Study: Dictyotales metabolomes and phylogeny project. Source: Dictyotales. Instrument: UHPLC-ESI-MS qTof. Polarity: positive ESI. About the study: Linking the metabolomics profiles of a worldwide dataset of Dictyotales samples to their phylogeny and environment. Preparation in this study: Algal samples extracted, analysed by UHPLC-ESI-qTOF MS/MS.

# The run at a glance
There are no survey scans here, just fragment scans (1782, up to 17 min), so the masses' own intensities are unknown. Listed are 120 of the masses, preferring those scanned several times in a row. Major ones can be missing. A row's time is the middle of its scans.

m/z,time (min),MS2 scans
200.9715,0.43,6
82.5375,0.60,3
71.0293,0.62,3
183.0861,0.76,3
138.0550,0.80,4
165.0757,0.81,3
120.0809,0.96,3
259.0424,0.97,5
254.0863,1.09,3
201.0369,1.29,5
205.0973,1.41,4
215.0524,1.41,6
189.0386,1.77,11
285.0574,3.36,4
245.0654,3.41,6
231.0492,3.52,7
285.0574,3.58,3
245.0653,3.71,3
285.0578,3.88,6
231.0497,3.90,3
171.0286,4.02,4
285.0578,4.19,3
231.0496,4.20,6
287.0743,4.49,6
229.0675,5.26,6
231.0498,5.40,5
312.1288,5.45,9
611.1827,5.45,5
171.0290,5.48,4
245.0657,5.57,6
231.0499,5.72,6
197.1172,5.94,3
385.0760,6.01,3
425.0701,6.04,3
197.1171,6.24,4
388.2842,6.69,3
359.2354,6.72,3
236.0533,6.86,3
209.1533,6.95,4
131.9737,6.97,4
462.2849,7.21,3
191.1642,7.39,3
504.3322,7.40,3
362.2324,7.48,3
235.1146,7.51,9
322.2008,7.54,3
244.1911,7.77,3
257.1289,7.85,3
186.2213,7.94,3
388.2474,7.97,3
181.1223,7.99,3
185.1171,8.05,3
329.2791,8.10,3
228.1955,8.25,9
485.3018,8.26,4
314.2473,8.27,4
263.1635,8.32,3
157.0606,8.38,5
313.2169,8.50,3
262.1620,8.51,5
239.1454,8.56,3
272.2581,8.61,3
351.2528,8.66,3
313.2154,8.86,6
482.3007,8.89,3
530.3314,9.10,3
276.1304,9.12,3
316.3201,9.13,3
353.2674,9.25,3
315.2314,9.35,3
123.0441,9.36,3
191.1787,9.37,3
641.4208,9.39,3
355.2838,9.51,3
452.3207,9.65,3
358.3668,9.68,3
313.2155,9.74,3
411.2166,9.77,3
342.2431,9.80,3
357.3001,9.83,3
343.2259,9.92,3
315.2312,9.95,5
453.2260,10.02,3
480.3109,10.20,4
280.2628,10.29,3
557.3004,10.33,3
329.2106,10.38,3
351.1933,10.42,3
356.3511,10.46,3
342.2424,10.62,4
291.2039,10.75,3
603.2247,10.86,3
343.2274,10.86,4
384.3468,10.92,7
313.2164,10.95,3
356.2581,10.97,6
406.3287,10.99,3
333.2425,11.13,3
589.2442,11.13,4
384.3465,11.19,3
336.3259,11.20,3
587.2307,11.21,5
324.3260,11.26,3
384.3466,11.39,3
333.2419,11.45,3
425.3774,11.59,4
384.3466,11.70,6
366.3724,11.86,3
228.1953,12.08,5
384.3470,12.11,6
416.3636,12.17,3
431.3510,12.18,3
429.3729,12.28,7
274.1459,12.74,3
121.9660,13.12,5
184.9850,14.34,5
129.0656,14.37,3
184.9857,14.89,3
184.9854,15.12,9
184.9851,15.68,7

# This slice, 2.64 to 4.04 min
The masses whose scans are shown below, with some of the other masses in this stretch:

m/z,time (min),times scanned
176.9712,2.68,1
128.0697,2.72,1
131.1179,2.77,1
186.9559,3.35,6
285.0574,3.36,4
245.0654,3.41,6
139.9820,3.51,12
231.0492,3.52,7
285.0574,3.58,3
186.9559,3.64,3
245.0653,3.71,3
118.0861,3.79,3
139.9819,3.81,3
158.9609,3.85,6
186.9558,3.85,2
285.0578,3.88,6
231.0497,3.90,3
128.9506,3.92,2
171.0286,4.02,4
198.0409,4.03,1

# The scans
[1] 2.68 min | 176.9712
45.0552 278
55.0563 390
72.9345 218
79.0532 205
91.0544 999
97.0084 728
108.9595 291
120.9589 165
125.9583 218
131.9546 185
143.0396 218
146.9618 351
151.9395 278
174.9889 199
Mass differences fit CH2O to 146.9618.

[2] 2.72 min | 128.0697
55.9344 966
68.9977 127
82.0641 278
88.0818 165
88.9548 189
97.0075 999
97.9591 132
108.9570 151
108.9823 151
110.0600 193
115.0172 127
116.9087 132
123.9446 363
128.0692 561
Tentative composition C6H10NO2+. This scan alone may not settle the call. Much of the strong signal is not assigned to this ion.

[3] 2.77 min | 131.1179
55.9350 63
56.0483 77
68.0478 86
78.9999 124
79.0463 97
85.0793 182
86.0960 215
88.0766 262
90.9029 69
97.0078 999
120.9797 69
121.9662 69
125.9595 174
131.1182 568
Tentative composition C6H15N2O+. Much of the strong signal is not assigned to this ion.

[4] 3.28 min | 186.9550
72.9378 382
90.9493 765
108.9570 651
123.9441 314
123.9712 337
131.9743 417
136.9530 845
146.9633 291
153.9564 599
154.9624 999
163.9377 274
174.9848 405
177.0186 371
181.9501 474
Likely inorganic or metal-containing ion. (p = 0.80)

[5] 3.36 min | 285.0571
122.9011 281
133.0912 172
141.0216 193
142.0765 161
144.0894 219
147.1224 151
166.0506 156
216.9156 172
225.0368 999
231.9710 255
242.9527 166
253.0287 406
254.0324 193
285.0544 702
Mass differences fit C2H4O2 to 225.0368.

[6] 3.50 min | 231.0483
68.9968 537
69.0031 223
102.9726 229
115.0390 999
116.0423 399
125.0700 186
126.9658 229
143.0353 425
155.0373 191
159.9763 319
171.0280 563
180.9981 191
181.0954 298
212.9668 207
Tentative composition C9H11O7+. This scan alone may not settle the call. Much of the strong signal is not assigned to this ion.

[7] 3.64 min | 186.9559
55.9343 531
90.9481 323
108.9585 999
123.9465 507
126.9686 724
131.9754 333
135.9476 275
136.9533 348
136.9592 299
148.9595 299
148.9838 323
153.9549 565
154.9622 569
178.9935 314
Likely inorganic or metal-containing ion. (p = 0.65)

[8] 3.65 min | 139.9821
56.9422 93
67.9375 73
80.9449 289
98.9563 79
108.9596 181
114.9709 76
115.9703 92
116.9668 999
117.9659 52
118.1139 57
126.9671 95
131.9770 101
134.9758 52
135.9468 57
Likely inorganic or metal-containing ion. (p = 0.65)

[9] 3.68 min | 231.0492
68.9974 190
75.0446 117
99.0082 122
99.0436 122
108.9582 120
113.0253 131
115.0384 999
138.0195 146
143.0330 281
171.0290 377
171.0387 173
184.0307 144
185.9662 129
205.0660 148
Tentative composition C9H11O7+. (p = 0.69).
Peaks:
68.9974 = C3HO2+
75.0446 = C3H7O2+
99.0082 = C4H3O3+
99.0436 = C5H7O2+
115.0384 = C5H7O3+
143.0330 = C6H7O4+ loss of C3H4O3
171.0290 = C7H7O5+ loss of C2H4O2

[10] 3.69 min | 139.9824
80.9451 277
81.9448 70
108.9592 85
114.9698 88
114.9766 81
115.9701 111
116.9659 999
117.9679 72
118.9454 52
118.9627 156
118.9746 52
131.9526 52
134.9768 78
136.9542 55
Likely inorganic or metal-containing ion. (p = 0.65)

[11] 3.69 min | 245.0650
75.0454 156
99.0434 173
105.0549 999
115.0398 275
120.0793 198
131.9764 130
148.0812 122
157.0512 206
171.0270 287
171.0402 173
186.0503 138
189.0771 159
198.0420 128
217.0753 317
Fragments with one fitting formula: 115.0398 C5H7O3+, 105.0549 C4H9O3+.

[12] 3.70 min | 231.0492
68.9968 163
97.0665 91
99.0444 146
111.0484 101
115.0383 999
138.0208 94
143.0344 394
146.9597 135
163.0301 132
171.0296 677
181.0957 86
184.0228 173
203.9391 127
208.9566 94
Tentative composition C9H11O7+. (p = 0.83).
Peaks:
68.9968 = C3HO2+
99.0444 = C5H7O2+
115.0383 = C5H7O3+
143.0344 = C6H7O4+ loss of C3H4O3
171.0296 = C7H7O5+ loss of C2H4O2

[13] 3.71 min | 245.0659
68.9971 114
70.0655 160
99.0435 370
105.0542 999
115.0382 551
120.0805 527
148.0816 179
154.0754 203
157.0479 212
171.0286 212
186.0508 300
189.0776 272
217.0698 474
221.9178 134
Fragments with one fitting formula: 115.0382 C5H7O3+, 105.0542 C4H9O3+, 70.0655 C4H8N+. Often a marker: 70.0655 (proline immonium); isomers are possible.

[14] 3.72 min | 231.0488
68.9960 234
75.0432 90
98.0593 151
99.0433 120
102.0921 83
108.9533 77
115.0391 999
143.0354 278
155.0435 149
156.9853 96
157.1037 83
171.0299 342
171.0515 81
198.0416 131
The ion is C9H11O7+. This scan alone may not settle the call.

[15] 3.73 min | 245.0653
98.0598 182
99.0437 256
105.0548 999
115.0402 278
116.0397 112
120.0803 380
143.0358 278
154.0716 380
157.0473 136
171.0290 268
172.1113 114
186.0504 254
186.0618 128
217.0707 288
Mass differences fit CO to 217.0707. Fragments with one fitting formula: 105.0548 C4H9O3+.

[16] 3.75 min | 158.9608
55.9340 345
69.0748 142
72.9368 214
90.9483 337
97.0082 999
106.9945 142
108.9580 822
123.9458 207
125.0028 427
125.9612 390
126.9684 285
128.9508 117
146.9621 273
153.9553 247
Likely inorganic or metal-containing ion. (p = 0.80)

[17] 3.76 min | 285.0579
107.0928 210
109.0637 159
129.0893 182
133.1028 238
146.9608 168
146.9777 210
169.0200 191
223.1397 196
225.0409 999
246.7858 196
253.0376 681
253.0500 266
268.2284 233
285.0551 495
Tentative composition C10H14NaO8+. This ion alone may not settle the call. Much of the strong signal is not assigned to this ion.

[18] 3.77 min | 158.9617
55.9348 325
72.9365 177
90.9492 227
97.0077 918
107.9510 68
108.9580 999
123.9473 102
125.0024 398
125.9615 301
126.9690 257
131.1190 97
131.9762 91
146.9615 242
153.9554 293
Likely salt cluster ion. (p = 0.80)

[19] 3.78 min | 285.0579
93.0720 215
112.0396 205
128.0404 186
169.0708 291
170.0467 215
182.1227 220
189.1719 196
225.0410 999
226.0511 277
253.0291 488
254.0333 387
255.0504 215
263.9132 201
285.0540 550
Fragments with one fitting formula: 112.0396 C5H6NO2+.

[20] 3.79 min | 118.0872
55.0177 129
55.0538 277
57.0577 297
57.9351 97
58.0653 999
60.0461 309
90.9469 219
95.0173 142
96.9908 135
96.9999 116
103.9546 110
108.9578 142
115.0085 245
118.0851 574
Mass differences fit C2H4O2 to 58.0653. Fragments with one fitting formula: 58.0653 C3H8N+, 55.0538 C4H7+.

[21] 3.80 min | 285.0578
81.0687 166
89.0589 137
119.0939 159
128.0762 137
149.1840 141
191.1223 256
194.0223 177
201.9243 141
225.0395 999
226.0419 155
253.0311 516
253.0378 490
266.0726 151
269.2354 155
Tentative composition C10H14NaO8+. This ion alone may not settle the call.

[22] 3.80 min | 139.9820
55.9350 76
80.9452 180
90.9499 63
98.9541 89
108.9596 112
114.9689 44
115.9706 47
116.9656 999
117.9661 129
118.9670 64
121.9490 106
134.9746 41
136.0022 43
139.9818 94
Likely inorganic or metal-containing ion. (p = 0.65)

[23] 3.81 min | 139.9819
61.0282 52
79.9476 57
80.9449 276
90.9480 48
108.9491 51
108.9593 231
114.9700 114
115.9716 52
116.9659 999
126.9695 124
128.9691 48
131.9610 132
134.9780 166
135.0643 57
Likely inorganic or metal-containing ion. (p = 0.65)

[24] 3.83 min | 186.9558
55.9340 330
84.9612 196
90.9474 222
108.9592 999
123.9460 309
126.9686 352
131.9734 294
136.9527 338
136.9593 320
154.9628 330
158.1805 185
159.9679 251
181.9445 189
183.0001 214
Likely inorganic or metal-containing ion. (p = 0.65)

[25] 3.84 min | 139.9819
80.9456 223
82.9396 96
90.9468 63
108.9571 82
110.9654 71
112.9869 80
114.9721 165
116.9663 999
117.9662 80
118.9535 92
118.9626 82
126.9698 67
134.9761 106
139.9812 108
Likely inorganic or metal-containing ion. (p = 0.65)

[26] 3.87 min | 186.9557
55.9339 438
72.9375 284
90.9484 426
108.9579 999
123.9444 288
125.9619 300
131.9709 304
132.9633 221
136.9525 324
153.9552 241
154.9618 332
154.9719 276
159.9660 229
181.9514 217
Likely inorganic or metal-containing ion. (p = 0.80)

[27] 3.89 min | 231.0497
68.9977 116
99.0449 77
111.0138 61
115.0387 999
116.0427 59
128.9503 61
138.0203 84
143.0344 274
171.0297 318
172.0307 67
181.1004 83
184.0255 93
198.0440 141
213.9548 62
C9H11O7+; most likely C9H10O7 as [M+H]+. No structure assigned. (p = 0.77).
Peaks:
68.9977 = C3HO2+
99.0449 = C5H7O2+
115.0387 = C5H7O3+
143.0344 = C6H7O4+ loss of C3H4O3
171.0297 = C7H7O5+ loss of C2H4O2
Chance of each structure for C9H10O7 [M+H]+:
bis(2-oxoethyl) 2-oxopentanedioate, O=CCOC(=O)CCC(=O)C(=O)OCC=O: 9%
CC(=O)OC1C(=O)OC2C3OCOC3OC12: 3%
not listed: 88%

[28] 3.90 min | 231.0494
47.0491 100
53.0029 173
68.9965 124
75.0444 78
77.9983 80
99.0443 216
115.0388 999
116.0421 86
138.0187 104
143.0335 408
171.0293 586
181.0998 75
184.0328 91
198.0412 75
C9H11O7+; most likely C9H10O7 as [M+H]+. No structure assigned. (p = 0.87).
Peaks:
47.0491 = C2H7O+
53.0029 = C3HO+
68.9965 = C3HO2+
75.0444 = C3H7O2+
99.0443 = C5H7O2+
115.0388 = C5H7O3+
143.0335 = C6H7O4+ loss of C3H4O3
171.0293 = C7H7O5+ loss of C2H4O2

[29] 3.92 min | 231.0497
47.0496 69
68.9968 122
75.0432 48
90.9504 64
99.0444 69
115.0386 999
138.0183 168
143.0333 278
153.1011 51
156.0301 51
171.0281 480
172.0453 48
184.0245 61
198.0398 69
C9H11O7+; most likely C9H10O7 as [M+H]+. No structure assigned. (p = 0.87).
Peaks:
47.0496 = C2H7O+
68.9968 = C3HO2+
75.0432 = C3H7O2+
99.0444 = C5H7O2+
115.0386 = C5H7O3+
143.0333 = C6H7O4+ loss of C3H4O3
171.0281 = C7H7O5+ loss of C2H4O2

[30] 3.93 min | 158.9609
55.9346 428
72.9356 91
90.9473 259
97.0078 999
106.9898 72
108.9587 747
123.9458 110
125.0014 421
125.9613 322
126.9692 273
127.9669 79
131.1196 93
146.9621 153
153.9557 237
Likely inorganic or metal-containing ion. (p = 0.80)

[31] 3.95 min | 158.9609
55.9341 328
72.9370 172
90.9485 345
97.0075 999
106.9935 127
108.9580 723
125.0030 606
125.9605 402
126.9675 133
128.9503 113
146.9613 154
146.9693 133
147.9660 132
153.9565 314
Likely inorganic or metal-containing ion. (p = 0.80)

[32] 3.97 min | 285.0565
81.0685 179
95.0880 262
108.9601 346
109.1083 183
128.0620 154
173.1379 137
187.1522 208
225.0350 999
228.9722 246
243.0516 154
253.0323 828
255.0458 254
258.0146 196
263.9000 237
Mass differences fit CH2O to 255.0458, C2H4O2 to 225.0350.

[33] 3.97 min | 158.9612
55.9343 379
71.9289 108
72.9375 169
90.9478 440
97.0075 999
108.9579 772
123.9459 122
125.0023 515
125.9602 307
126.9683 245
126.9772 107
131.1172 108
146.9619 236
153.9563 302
Likely inorganic or metal-containing ion. (p = 0.80)

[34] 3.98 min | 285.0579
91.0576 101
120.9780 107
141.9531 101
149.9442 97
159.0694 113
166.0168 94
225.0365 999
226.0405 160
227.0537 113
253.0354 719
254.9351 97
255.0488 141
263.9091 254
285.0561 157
Mass differences fit CH2O to 255.0488, C2H4O2 to 225.0365.

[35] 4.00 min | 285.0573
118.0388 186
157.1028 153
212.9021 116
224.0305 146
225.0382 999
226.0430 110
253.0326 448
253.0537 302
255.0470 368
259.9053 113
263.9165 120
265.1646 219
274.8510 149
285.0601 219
Mass differences fit CH2O to 255.0470, CH4O to 253.0326.

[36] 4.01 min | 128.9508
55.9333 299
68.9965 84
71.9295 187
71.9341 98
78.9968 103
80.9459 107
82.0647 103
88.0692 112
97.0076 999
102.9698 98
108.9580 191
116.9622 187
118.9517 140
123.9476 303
Tentative composition C2H3Cl2O2+. This scan alone may not settle the call. Much of the strong signal is not assigned to this ion.

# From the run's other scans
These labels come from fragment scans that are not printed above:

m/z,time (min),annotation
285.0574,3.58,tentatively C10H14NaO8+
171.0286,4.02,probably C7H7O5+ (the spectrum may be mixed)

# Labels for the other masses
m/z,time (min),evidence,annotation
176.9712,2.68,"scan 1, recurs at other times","no label (perhaps background, or a peak's tail)"
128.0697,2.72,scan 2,tentatively C6H10NO2+ (the spectrum may be mixed)
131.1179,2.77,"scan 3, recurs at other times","tentatively C6H15N2O+ (the spectrum may be mixed) (perhaps background, or a peak's tail)"
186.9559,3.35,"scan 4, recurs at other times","probably an inorganic or metal-containing ion (perhaps background, or a peak's tail)"
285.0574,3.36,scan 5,no label
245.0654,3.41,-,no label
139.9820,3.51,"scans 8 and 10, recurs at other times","probably an inorganic or metal-containing ion (perhaps background, or a peak's tail)"
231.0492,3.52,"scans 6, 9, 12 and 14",tentatively C9H11O7+ (the spectrum may be mixed)
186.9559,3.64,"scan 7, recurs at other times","probably an inorganic or metal-containing ion (perhaps background, or a peak's tail)"
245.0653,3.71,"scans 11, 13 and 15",no label
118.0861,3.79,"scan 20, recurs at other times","no label (perhaps background, or a peak's tail)"
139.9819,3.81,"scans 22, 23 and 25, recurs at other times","probably an inorganic or metal-containing ion (perhaps background, or a peak's tail)"
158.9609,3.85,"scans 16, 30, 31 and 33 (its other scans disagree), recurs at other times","probably an inorganic or metal-containing ion (perhaps background, or a peak's tail)"
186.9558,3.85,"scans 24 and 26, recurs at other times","probably an inorganic or metal-containing ion (perhaps background, or a peak's tail)"
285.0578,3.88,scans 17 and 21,tentatively C10H14NaO8+ (the spectrum may be mixed)
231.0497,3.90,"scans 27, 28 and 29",probably C9H10O7 [M+H]+
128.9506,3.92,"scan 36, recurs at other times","tentatively C2H3Cl2O2+ (the spectrum may be mixed) (perhaps background, or a peak's tail)"
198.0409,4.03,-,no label